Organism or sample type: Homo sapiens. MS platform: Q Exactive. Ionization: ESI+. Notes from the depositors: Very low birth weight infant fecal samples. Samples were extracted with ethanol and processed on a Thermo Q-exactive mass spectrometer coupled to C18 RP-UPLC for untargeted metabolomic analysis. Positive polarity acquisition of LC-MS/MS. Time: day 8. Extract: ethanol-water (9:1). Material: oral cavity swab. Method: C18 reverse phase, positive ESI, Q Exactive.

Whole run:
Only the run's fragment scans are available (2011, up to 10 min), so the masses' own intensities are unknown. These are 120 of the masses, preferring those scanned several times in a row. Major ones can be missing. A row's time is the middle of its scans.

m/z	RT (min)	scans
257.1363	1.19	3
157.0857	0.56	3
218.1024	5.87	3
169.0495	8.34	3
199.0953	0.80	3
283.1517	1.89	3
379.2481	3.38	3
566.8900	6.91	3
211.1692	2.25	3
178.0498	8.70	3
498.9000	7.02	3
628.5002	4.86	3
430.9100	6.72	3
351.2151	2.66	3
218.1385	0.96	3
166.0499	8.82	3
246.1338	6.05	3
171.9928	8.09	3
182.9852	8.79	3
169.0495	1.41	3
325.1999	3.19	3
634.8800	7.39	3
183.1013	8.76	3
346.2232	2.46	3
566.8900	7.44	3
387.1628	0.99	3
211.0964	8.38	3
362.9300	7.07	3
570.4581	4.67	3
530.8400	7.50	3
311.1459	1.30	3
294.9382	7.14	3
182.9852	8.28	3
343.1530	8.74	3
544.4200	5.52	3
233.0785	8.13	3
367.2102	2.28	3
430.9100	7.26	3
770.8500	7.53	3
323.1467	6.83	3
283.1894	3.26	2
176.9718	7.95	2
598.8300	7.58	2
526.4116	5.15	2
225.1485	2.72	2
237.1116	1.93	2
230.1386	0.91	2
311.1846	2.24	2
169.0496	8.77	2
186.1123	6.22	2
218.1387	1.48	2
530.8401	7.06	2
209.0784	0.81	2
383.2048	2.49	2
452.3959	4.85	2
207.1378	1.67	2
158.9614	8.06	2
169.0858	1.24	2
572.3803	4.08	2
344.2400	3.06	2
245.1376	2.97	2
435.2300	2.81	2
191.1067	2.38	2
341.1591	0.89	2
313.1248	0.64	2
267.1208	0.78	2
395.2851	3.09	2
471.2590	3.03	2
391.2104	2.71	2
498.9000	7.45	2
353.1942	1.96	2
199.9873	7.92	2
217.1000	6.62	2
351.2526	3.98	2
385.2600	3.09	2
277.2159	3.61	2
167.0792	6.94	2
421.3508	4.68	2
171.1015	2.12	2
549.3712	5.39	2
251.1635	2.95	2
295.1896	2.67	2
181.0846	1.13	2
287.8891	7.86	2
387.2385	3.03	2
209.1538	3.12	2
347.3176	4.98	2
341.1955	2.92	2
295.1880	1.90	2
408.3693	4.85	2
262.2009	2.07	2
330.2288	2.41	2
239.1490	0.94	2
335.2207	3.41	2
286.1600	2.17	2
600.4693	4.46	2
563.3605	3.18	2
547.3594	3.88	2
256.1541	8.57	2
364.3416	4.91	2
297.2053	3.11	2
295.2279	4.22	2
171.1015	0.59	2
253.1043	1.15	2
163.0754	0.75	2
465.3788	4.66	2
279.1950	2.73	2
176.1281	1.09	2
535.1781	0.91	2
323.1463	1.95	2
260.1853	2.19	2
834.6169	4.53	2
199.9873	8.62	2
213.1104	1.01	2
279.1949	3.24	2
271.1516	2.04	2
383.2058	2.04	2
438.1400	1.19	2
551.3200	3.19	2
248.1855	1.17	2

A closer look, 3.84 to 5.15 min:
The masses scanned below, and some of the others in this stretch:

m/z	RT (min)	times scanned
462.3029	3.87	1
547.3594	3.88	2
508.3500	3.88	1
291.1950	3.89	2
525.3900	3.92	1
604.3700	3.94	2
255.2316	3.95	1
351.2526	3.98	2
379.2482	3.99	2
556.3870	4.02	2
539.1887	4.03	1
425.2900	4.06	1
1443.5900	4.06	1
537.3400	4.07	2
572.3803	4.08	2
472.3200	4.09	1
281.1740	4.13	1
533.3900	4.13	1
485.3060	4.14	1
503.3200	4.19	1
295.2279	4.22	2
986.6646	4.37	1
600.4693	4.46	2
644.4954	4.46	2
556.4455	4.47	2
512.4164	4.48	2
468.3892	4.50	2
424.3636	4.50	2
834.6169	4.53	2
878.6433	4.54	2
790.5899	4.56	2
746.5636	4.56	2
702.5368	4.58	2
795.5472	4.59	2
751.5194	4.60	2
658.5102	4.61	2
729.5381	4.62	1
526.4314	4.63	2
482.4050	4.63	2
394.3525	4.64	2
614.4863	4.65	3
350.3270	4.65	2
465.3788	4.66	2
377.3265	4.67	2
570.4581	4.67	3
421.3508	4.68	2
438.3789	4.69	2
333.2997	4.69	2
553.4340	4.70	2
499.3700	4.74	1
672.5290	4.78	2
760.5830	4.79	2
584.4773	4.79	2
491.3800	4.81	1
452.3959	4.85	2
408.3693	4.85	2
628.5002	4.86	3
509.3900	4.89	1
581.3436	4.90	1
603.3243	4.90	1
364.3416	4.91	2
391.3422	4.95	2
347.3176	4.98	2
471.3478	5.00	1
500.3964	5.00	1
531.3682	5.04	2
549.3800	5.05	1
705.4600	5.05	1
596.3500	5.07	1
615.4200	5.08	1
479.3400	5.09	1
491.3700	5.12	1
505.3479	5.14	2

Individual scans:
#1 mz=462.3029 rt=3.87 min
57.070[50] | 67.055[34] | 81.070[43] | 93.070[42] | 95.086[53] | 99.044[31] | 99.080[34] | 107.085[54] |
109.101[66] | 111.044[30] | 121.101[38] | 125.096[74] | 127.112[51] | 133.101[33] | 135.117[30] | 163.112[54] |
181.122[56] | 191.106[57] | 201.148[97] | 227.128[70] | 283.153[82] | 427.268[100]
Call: Tentative composition C23H44NO8+. A better scan would help confirm this.
Peaks: 57.070 C4H9+; 67.055 C5H7+; 81.070 C6H9+; 93.070 C7H9+; 95.086 C7H11+; 99.044 C5H7O2+; 99.080 C6H11O+; 107.085 C8H11+; 109.101 C8H13+; 111.044 C6H7O2+; 127.112 C8H15O+; 135.117 C10H15+; 163.112 C11H15O+; 181.122 C11H17O2+; 191.106 C12H15O2+; 201.148 C11H21O3+; 227.128 C12H19O4+; 427.268 C23H39O7+

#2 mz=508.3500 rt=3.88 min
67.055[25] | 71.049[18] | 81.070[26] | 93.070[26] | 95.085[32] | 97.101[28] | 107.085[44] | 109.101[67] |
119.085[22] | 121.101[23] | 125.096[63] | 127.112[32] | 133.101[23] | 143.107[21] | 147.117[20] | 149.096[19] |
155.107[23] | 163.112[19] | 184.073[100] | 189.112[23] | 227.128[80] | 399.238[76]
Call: Low-mass fragments fit 147.117 C11H15+, 119.085 C9H11+, 109.101 C8H13+, 107.085 C8H11+, 97.101 C7H13+, 95.085 C7H11+, 93.070 C7H9+, 81.070 C6H9+, 71.049 C4H7O+, 67.055 C5H7+.

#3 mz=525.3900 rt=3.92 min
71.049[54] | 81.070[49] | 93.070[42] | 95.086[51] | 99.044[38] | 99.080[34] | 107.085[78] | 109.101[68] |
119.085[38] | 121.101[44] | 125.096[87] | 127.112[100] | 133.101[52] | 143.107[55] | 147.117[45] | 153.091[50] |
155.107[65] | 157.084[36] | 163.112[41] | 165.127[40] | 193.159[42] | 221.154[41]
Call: Low-mass fragments fit 147.117 C11H15+, 119.085 C9H11+, 109.101 C8H13+, 107.085 C8H11+, 95.086 C7H11+, 93.070 C7H9+, 81.070 C6H9+, 71.049 C4H7O+. Formula candidates: C29H53N2O6+ 0.39; C27H58O7P+ 0.13.

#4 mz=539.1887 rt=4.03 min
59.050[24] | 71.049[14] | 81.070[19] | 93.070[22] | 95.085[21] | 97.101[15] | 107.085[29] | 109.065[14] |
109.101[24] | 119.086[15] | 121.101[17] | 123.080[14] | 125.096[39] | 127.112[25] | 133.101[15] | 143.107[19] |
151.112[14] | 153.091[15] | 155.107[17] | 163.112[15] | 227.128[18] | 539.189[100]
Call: Likely formula C27H32O10 ([M+Na]+, ion C27H32NaO10+). Likely class: Benzene and substituted derivatives. This ion alone may not settle the call.
Peaks: 59.050 C3H7O+; 71.049 C4H7O+; 81.070 C6H9+; 93.070 C7H9+; 95.085 C7H11+; 97.101 C7H13+; 107.085 C8H11+; 109.065 C7H9O+; 109.101 C8H13+; 119.086 C9H11+; 127.112 C8H15O+; 143.107 C8H15O2+; 151.112 C10H15O+; 153.091 C9H13O2+; 155.107 C9H15O2+; 163.112 C11H15O+; 227.128 C12H19O4+; 539.189 precursor

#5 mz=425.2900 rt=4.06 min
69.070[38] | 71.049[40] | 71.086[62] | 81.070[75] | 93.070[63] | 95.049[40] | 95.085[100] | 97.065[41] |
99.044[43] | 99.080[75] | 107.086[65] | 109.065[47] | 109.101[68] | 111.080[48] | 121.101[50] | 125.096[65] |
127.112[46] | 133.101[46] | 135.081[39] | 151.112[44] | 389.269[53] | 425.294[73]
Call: Precursor loses 2 H2O to 389.269. Formula candidates: C24H41O6+ 0.79. Under C24H41O6+: fragments: 389.269 C24H37O4+, 151.112 C10H15O+, 127.112 C8H15O+, 111.080 C7H11O+, 109.101 C8H13+, 109.065 C7H9O+, 107.086 C8H11+, 99.080 C6H11O+, 99.044 C5H7O2+, 97.065 C6H9O+, 95.085 C7H11+, 95.049 C6H7O+, 93.070 C7H9+, 81.070 C6H9+, 71.086 C5H11+, 71.049 C4H7O+, 69.070 C5H9+. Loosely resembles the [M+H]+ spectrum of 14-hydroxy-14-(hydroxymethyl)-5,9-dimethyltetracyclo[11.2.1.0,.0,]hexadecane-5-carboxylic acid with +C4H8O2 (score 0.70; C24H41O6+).

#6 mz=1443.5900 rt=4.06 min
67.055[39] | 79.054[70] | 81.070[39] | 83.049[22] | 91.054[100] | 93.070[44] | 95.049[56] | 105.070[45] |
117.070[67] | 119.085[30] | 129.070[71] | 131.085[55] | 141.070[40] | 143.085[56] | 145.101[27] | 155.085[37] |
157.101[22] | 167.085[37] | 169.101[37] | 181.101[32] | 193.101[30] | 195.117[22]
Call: Low-mass fragments fit 169.101 C13H13+, 157.101 C12H13+, 155.085 C12H11+, 145.101 C11H13+, 143.085 C11H11+, 141.070 C11H9+, 131.085 C10H11+, 129.070 C10H9+, 119.085 C9H11+, 117.070 C9H9+, 105.070 C8H9+, 93.070 C7H9+, 91.054 C7H7+, 81.070 C6H9+, 79.054 C6H7+, 67.055 C5H7+.

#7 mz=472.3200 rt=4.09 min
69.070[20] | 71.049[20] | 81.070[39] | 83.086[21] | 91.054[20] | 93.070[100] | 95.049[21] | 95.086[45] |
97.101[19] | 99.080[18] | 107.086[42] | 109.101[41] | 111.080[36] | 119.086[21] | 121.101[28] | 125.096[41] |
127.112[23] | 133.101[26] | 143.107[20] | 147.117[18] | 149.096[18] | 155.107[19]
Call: Formula candidates: C32H42NO2+ 0.62. Under C32H42NO2+: assigned product ions: 155.107 C9H15O2+, 147.117 C11H15+, 143.107 C8H15O2+, 127.112 C8H15O+, 119.086 C9H11+, 111.080 C7H11O+, 109.101 C8H13+, 107.086 C8H11+, 99.080 C6H11O+, 97.101 C7H13+, 95.086 C7H11+, 95.049 C6H7O+, 93.070 C7H9+, 91.054 C7H7+, 83.086 C6H11+, 81.070 C6H9+, 71.049 C4H7O+, 69.070 C5H9+.

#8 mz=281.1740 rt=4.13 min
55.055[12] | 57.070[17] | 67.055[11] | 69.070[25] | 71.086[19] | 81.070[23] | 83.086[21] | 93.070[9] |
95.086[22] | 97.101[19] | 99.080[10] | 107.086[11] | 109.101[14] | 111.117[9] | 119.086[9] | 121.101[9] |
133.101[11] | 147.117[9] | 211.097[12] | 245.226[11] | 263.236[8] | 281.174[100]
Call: Formula candidates: C16H25O4+ 0.74. Top candidate: [M+H]+ of C16H24O4. Under C16H25O4+: peaks explained: 211.097 C11H15O4+, 147.117 C11H15+, 119.086 C9H11+, 111.117 C8H15+, 109.101 C8H13+, 107.086 C8H11+, 99.080 C6H11O+, 97.101 C7H13+, 95.086 C7H11+, 93.070 C7H9+, 83.086 C6H11+, 81.070 C6H9+, 71.086 C5H11+, 69.070 C5H9+, 67.055 C5H7+, 57.070 C4H9+, 55.055 C4H7+.

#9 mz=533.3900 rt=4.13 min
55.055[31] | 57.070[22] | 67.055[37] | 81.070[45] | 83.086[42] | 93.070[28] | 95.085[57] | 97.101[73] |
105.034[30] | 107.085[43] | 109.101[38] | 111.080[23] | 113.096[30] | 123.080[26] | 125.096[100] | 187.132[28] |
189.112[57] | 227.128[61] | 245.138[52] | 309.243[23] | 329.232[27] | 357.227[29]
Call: Low-mass fragments fit 109.101 C8H13+, 107.085 C8H11+, 97.101 C7H13+, 95.085 C7H11+, 93.070 C7H9+, 83.086 C6H11+, 81.070 C6H9+, 67.055 C5H7+, 57.070 C4H9+, 55.055 C4H7+.

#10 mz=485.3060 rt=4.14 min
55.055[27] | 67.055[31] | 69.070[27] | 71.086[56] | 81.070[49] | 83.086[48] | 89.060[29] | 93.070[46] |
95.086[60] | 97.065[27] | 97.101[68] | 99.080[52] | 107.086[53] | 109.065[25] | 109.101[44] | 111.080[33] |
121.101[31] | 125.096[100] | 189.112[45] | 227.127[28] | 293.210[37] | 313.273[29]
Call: Low-mass fragments fit 109.101 C8H13+, 109.065 C7H9O+, 107.086 C8H11+, 97.101 C7H13+, 95.086 C7H11+, 93.070 C7H9+, 89.060 C4H9O2+, 83.086 C6H11+, 81.070 C6H9+, 71.086 C5H11+, 69.070 C5H9+, 67.055 C5H7+, 55.055 C4H7+.

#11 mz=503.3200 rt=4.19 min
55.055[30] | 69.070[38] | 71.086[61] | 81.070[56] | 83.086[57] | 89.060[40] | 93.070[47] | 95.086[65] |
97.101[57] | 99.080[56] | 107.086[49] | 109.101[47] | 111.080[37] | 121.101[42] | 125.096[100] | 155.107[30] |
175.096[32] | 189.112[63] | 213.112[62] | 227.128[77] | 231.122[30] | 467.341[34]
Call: Formula candidates: C26H47O9+ 0.79; C30H47O4S+ 0.12. Top candidate: [M+H]+ of C26H46O9. Under C26H47O9+: fragments: 231.122 C11H19O5+, 227.128 C12H19O4+, 213.112 C11H17O4+, 189.112 C9H17O4+, 175.096 C8H15O4+, 155.107 C9H15O2+, 111.080 C7H11O+, 109.101 C8H13+, 107.086 C8H11+, 99.080 C6H11O+, 97.101 C7H13+, 95.086 C7H11+, 93.070 C7H9+, 89.060 C4H9O2+, 83.086 C6H11+, 81.070 C6H9+, 71.086 C5H11+, 69.070 C5H9+, 55.055 C4H7+.

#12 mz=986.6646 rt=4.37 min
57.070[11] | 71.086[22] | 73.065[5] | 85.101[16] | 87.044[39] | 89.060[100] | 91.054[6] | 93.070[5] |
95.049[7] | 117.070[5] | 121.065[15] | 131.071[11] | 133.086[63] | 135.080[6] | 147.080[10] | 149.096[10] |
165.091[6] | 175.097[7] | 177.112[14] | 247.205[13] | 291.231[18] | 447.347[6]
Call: [M+NH4]+ of C49H92O18; a weak lead is CCCCCCCCCc1ccc(OCCOCCOCCOCCOCCOCCOCCOCCOCCOCCOCCOCCOCCOCCOCCOCCOCCO)cc1 or something close to it.
Peaks: 57.070 C4H9+; 71.086 C5H11+; 73.065 C4H9O+; 85.101 C6H13+; 87.044 C4H7O2+; 89.060 C4H9O2+; 91.054 C7H7+; 93.070 C7H9+; 95.049 C6H7O+; 117.070 C9H9+; 121.065 C8H9O+; 131.071 C6H11O3+; 147.080 C10H11O+; 165.091 C10H13O2+; 175.097 C8H15O4+; 177.112 C8H17O4+; 247.205 C17H27O+; 291.231 C19H31O2+; 447.347 C28H47O4+
Structure candidates for C49H92O18 [M+NH4]+, most likely first: CCCCCCCCCc1ccc(OCCOCCOCCOCCOCCOCCOCCOCCOCCOCCOCCOCCOCCOCCOCCOCCOCCO)cc1, p=0.37; CCCCCCC(C)(C)c1ccc(OCCOCCOCCOCCOCCOCCOCCOCCOCCOCCOCCOCCOCCOCCOCCOCCOCCO)cc1, p=0.08; CCCCCC(C)(CC)c1ccc(OCCOCCOCCOCCOCCOCCOCCOCCOCCOCCOCCOCCOCCOCCOCCOCCOCCO)cc1, p=0.07; not listed, p=0.48

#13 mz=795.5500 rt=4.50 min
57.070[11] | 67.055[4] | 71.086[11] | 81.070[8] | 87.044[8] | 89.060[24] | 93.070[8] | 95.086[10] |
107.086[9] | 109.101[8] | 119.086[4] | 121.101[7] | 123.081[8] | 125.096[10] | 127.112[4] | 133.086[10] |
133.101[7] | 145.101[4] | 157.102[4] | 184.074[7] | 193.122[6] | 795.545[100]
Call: Low-mass fragments fit 157.102 C12H13+, 145.101 C11H13+, 119.086 C9H11+, 109.101 C8H13+, 107.086 C8H11+, 95.086 C7H11+, 93.070 C7H9+, 89.060 C4H9O2+, 87.044 C4H7O2+, 81.070 C6H9+, 71.086 C5H11+, 67.055 C5H7+, 57.070 C4H9+.

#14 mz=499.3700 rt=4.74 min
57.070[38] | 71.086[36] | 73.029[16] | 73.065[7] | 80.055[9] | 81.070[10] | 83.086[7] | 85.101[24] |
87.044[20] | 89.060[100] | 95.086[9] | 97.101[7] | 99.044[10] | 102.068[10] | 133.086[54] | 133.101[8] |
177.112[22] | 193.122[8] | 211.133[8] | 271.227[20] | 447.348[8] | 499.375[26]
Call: Low-mass fragments fit 97.101 C7H13+, 95.086 C7H11+, 89.060 C4H9O2+, 87.044 C4H7O2+, 85.101 C6H13+, 83.086 C6H11+, 81.070 C6H9+, 73.065 C4H9O+, 73.029 C3H5O2+, 71.086 C5H11+, 57.070 C4H9+.

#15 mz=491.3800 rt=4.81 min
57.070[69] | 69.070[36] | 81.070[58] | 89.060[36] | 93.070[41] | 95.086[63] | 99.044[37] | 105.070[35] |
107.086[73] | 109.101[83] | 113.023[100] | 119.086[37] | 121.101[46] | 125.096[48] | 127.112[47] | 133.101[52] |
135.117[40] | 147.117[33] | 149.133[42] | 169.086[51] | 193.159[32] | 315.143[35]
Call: Low-mass fragments fit 149.133 C11H17+, 147.117 C11H15+, 135.117 C10H15+, 119.086 C9H11+, 113.023 C5H5O3+, 109.101 C8H13+, 107.086 C8H11+, 105.070 C8H9+, 95.086 C7H11+, 93.070 C7H9+, 89.060 C4H9O2+, 81.070 C6H9+, 69.070 C5H9+, 57.070 C4H9+. Formula candidates: C24H51N4O6+ 0.19.

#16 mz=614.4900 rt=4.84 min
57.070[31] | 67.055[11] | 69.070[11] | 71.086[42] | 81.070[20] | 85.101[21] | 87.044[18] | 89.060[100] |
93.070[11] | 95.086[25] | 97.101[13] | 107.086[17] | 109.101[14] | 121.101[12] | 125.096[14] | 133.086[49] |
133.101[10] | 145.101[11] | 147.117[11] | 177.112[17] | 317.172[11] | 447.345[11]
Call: Low-mass fragments fit 147.117 C11H15+, 145.101 C11H13+, 109.101 C8H13+, 107.086 C8H11+, 97.101 C7H13+, 95.086 C7H11+, 93.070 C7H9+, 89.060 C4H9O2+, 87.044 C4H7O2+, 85.101 C6H13+, 81.070 C6H9+, 71.086 C5H11+, 69.070 C5H9+, 67.055 C5H7+, 57.070 C4H9+.

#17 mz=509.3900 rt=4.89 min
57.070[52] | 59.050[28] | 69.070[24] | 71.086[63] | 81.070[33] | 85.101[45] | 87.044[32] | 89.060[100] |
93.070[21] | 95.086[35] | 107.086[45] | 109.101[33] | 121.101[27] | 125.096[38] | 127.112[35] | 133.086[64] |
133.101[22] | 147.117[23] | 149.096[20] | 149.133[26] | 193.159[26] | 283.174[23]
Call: Low-mass fragments fit 149.133 C11H17+, 147.117 C11H15+, 109.101 C8H13+, 107.086 C8H11+, 95.086 C7H11+, 93.070 C7H9+, 89.060 C4H9O2+, 87.044 C4H7O2+, 85.101 C6H13+, 81.070 C6H9+, 71.086 C5H11+, 69.070 C5H9+, 59.050 C3H7O+, 57.070 C4H9+.

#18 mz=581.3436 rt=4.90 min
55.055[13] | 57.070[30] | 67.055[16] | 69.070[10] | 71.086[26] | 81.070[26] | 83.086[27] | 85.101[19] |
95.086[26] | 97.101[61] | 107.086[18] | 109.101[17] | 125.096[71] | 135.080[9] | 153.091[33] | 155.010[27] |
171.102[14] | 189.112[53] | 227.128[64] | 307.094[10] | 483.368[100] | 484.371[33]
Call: Probably PA 25:1;O2, C28H53O10P, as [M+H]+.
Peaks: 55.055 C4H7+; 57.070 C4H9+; 67.055 C5H7+; 69.070 C5H9+; 71.086 C5H11+; 81.070 C6H9+; 83.086 C6H11+; 85.101 C6H13+; 95.086 C7H11+; 97.101 C7H13+; 107.086 C8H11+; 109.101 C8H13+; 153.091 C9H13O2+; 155.010 C3H8O5P+; 171.102 C9H15O3+; 189.112 C9H17O4+; 227.128 C12H19O4+; 307.094 C12H20O7P+; 483.368 C28H51O6+

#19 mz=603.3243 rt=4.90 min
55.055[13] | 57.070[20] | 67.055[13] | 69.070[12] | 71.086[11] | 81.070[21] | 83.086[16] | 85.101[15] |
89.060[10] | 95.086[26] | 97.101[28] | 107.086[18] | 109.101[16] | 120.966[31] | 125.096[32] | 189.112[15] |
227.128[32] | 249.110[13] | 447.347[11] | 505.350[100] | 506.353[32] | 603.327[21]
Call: Elutes with scan 18, and together they fit one molecule, C28H53O10P, as [M+H]+ there and [M+Na]+ here. Tentatively the lipid PA 25:1;O2 (C28H53O10P, [M+Na]+). This ion alone may not settle the call.
Peaks: 55.055 C4H7+; 57.070 C4H9+; 67.055 C5H7+; 69.070 C5H9+; 71.086 C5H11+; 81.070 C6H9+; 83.086 C6H11+; 85.101 C6H13+; 89.060 C4H9O2+; 95.086 C7H11+; 97.101 C7H13+; 107.086 C8H11+; 109.101 C8H13+; 189.112 C9H17O4+; 227.128 C12H19O4+; 249.110 C12H18NaO4+; 447.347 C26H48NaO4+; 505.350 C28H50NaO6+; 603.327 precursor

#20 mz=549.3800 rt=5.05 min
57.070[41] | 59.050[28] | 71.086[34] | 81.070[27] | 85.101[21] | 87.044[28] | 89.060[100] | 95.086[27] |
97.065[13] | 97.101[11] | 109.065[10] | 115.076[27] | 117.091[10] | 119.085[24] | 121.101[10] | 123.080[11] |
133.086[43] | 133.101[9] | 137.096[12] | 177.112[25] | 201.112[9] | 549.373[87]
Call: Low-mass fragments fit 137.096 C9H13O+, 119.085 C9H11+, 115.076 C6H11O2+, 97.101 C7H13+, 97.065 C6H9O+, 95.086 C7H11+, 89.060 C4H9O2+, 87.044 C4H7O2+, 85.101 C6H13+, 81.070 C6H9+, 71.086 C5H11+, 59.050 C3H7O+, 57.070 C4H9+. Formula candidates: C32H53O7+ 0.46.

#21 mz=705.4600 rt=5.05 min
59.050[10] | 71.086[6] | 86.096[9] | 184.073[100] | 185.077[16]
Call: Low-mass fragments fit 86.096 C5H12N+, 71.086 C5H11+, 59.050 C3H7O+. Formula candidates: C39H66N2O7P+ 0.16.

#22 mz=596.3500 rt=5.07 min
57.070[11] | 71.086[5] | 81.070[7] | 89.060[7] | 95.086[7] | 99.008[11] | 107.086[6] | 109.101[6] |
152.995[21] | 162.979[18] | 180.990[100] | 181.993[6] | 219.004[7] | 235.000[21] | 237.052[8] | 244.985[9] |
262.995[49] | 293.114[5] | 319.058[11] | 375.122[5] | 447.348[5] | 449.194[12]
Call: Low-mass fragments fit 109.101 C8H13+, 107.086 C8H11+, 99.008 C4H3O3+, 95.086 C7H11+, 89.060 C4H9O2+, 81.070 C6H9+, 71.086 C5H11+, 57.070 C4H9+.

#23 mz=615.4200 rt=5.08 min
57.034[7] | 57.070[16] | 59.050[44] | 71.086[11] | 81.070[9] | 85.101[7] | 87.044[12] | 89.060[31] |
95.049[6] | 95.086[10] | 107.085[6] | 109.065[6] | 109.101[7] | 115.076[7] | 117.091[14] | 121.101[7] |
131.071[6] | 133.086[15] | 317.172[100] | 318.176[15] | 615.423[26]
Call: Likely formula C35H60O7 ([M+Na]+, ion C35H60NaO7+). A better scan would help confirm this.
Peaks: 57.034 C3H5O+; 57.070 C4H9+; 59.050 C3H7O+; 71.086 C5H11+; 81.070 C6H9+; 85.101 C6H13+; 87.044 C4H7O2+; 95.049 C6H7O+; 95.086 C7H11+; 107.085 C8H11+; 109.065 C7H9O+; 109.101 C8H13+; 115.076 C6H11O2+; 117.091 C6H13O2+; 131.071 C6H11O3+; 317.172 C17H26NaO4+; 615.423 precursor

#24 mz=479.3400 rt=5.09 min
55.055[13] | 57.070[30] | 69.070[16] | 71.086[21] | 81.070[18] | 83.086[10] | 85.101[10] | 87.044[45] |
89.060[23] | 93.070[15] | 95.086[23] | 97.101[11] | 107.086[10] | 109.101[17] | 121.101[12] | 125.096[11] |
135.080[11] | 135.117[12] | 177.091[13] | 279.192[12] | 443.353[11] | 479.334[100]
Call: Low-mass fragments fit 135.117 C10H15+, 109.101 C8H13+, 107.086 C8H11+, 97.101 C7H13+, 95.086 C7H11+, 93.070 C7H9+, 89.060 C4H9O2+, 87.044 C4H7O2+, 85.101 C6H13+, 83.086 C6H11+, 81.070 C6H9+, 71.086 C5H11+, 69.070 C5H9+, 57.070 C4H9+, 55.055 C4H7+. Formula candidates: C25H51O6S+ 0.22.

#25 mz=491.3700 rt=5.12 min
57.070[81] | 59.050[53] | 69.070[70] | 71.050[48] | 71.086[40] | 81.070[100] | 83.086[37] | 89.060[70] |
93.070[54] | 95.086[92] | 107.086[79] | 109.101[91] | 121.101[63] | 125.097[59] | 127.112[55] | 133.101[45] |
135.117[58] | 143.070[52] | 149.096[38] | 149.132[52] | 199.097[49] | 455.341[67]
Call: Low-mass fragments fit 149.132 C11H17+, 135.117 C10H15+, 109.101 C8H13+, 107.086 C8H11+, 95.086 C7H11+, 93.070 C7H9+, 89.060 C4H9O2+, 83.086 C6H11+, 81.070 C6H9+, 71.086 C5H11+, 71.050 C4H7O+, 69.070 C5H9+, 59.050 C3H7O+, 57.070 C4H9+. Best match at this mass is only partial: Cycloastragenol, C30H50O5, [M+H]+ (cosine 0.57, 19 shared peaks). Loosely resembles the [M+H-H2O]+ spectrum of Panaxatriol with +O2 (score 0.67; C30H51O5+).

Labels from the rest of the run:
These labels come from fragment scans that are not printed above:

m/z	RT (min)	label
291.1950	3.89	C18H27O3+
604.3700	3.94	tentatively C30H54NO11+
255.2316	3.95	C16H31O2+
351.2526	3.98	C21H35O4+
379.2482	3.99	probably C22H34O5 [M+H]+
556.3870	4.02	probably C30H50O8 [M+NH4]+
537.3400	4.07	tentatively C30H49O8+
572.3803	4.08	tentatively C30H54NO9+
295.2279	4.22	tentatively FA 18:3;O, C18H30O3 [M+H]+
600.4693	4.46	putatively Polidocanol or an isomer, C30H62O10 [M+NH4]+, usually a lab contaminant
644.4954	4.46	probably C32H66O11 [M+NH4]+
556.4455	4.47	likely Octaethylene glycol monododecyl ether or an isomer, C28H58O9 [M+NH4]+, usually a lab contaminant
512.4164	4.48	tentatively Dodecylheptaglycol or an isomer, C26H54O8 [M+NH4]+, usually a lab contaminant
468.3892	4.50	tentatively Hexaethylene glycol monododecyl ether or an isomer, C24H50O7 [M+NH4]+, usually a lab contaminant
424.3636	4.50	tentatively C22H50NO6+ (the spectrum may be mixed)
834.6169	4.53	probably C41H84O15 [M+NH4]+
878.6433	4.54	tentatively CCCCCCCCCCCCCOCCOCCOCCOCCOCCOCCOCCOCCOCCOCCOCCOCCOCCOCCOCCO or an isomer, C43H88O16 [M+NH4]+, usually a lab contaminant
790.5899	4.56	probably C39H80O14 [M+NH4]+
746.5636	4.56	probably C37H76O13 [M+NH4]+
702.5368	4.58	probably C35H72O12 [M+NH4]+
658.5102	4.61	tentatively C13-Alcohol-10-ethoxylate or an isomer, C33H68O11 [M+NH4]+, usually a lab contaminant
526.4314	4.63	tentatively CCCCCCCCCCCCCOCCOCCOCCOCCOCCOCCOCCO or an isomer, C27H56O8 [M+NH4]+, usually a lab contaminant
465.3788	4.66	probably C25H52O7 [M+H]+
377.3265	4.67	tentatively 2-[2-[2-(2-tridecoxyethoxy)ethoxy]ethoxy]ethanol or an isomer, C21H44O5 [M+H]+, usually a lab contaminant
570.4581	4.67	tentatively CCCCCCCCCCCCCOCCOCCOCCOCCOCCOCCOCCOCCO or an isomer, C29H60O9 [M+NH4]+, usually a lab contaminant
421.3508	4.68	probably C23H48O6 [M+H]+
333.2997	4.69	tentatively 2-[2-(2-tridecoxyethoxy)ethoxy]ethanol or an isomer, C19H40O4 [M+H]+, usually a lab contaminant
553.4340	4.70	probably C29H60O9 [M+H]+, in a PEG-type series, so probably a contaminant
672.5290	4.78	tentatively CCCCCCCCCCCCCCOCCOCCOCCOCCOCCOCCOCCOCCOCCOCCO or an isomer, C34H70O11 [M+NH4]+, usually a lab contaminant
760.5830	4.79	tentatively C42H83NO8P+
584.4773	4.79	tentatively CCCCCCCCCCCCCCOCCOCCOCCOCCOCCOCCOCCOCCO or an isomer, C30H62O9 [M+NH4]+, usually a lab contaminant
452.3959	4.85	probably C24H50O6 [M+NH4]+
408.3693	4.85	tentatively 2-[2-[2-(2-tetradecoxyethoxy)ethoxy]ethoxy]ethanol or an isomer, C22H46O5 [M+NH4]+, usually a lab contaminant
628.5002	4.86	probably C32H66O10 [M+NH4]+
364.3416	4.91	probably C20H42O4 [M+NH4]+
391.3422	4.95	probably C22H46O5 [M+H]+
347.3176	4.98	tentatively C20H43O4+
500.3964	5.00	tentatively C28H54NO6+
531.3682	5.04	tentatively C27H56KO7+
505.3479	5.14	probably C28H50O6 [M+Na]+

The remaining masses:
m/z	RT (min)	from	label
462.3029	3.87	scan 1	tentatively C23H44NO8+
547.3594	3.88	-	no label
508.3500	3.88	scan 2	no label
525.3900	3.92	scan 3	no label
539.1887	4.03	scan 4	probably C27H32O10 [M+Na]+
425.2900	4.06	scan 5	no label
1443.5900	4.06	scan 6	no label
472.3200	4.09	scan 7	no label
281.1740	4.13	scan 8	no label
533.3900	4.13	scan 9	no label
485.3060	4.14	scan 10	no label
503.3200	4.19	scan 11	no label
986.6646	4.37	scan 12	tentatively CCCCCCCCCc1ccc(OCCOCCOCCOCCOCCOCCOCCOCCOCCOCCOCCOCCOCCOCCOCCOCCOCCO)cc1 or an isomer, C49H92O18 [M+NH4]+, usually a lab contaminant
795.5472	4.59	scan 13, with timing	probably [M+Na]+ of the molecule that gives 790.5899 (C39H80O14)
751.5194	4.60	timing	probably [M+Na]+ of the molecule that gives 746.5636 (C37H76O13)
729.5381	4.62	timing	probably [M+H]+ of the molecule that gives 746.5636 (C37H76O13)
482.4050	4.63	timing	probably [M+NH4]+ of the molecule that gives 465.3788 (C25H52O7)
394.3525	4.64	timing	probably [M+NH4]+ of the molecule that gives 377.3265 (C21H44O5), usually a lab contaminant
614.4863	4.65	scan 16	no label
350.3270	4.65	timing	probably [M+NH4]+ of the molecule that gives 333.2997 (tentatively 2-[2-(2-tridecoxyethoxy)ethoxy]ethanol or an isomer), usually a lab contaminant
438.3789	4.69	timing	probably [M+NH4]+ of the molecule that gives 421.3508 (C23H48O6)
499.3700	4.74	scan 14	no label
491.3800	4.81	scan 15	no label
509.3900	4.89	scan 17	no label
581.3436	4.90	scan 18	likely PA 25:1;O2, C28H53O10P [M+H]+
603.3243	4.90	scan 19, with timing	probably [M+Na]+ of the molecule that gives 581.3436 (likely PA 25:1;O2)
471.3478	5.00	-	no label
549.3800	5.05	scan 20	no label
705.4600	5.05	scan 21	no label
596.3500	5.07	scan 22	no label
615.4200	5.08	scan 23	probably C35H60O7 [M+Na]+
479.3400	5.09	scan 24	no label
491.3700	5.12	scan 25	no label

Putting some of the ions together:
- At 4.56 min, 2 masses probably come from one molecule, C39H80O14: 790.5899 [M+NH4]+ and 795.5472 [M+Na]+.
- At 4.56 min, 3 masses probably come from one molecule, C37H76O13: 746.5636 [M+NH4]+, 729.5381 [M+H]+ and 751.5194 [M+Na]+.
- At 4.66 min, 2 masses probably come from one molecule, C25H52O7: 465.3788 [M+H]+ and 482.4050 [M+NH4]+.
- At 4.67 min, 2 masses probably come from one molecule, tentatively 2-[2-[2-(2-tridecoxyethoxy)ethoxy]ethoxy]ethanol or an isomer (C21H44O5), usually a lab contaminant: 377.3265 [M+H]+ and 394.3525 [M+NH4]+.
- At 4.68 min, 2 masses probably come from one molecule, C23H48O6: 421.3508 [M+H]+ and 438.3789 [M+NH4]+.
- At 4.69 min, 2 masses probably come from one molecule, tentatively 2-[2-(2-tridecoxyethoxy)ethoxy]ethanol or an isomer (C19H40O4), usually a lab contaminant: 333.2997 [M+H]+ and 350.3270 [M+NH4]+.
- At 4.90 min, 2 masses probably come from one molecule, likely PA 25:1;O2 (C28H53O10P): 581.3436 [M+H]+ and 603.3243 [M+Na]+.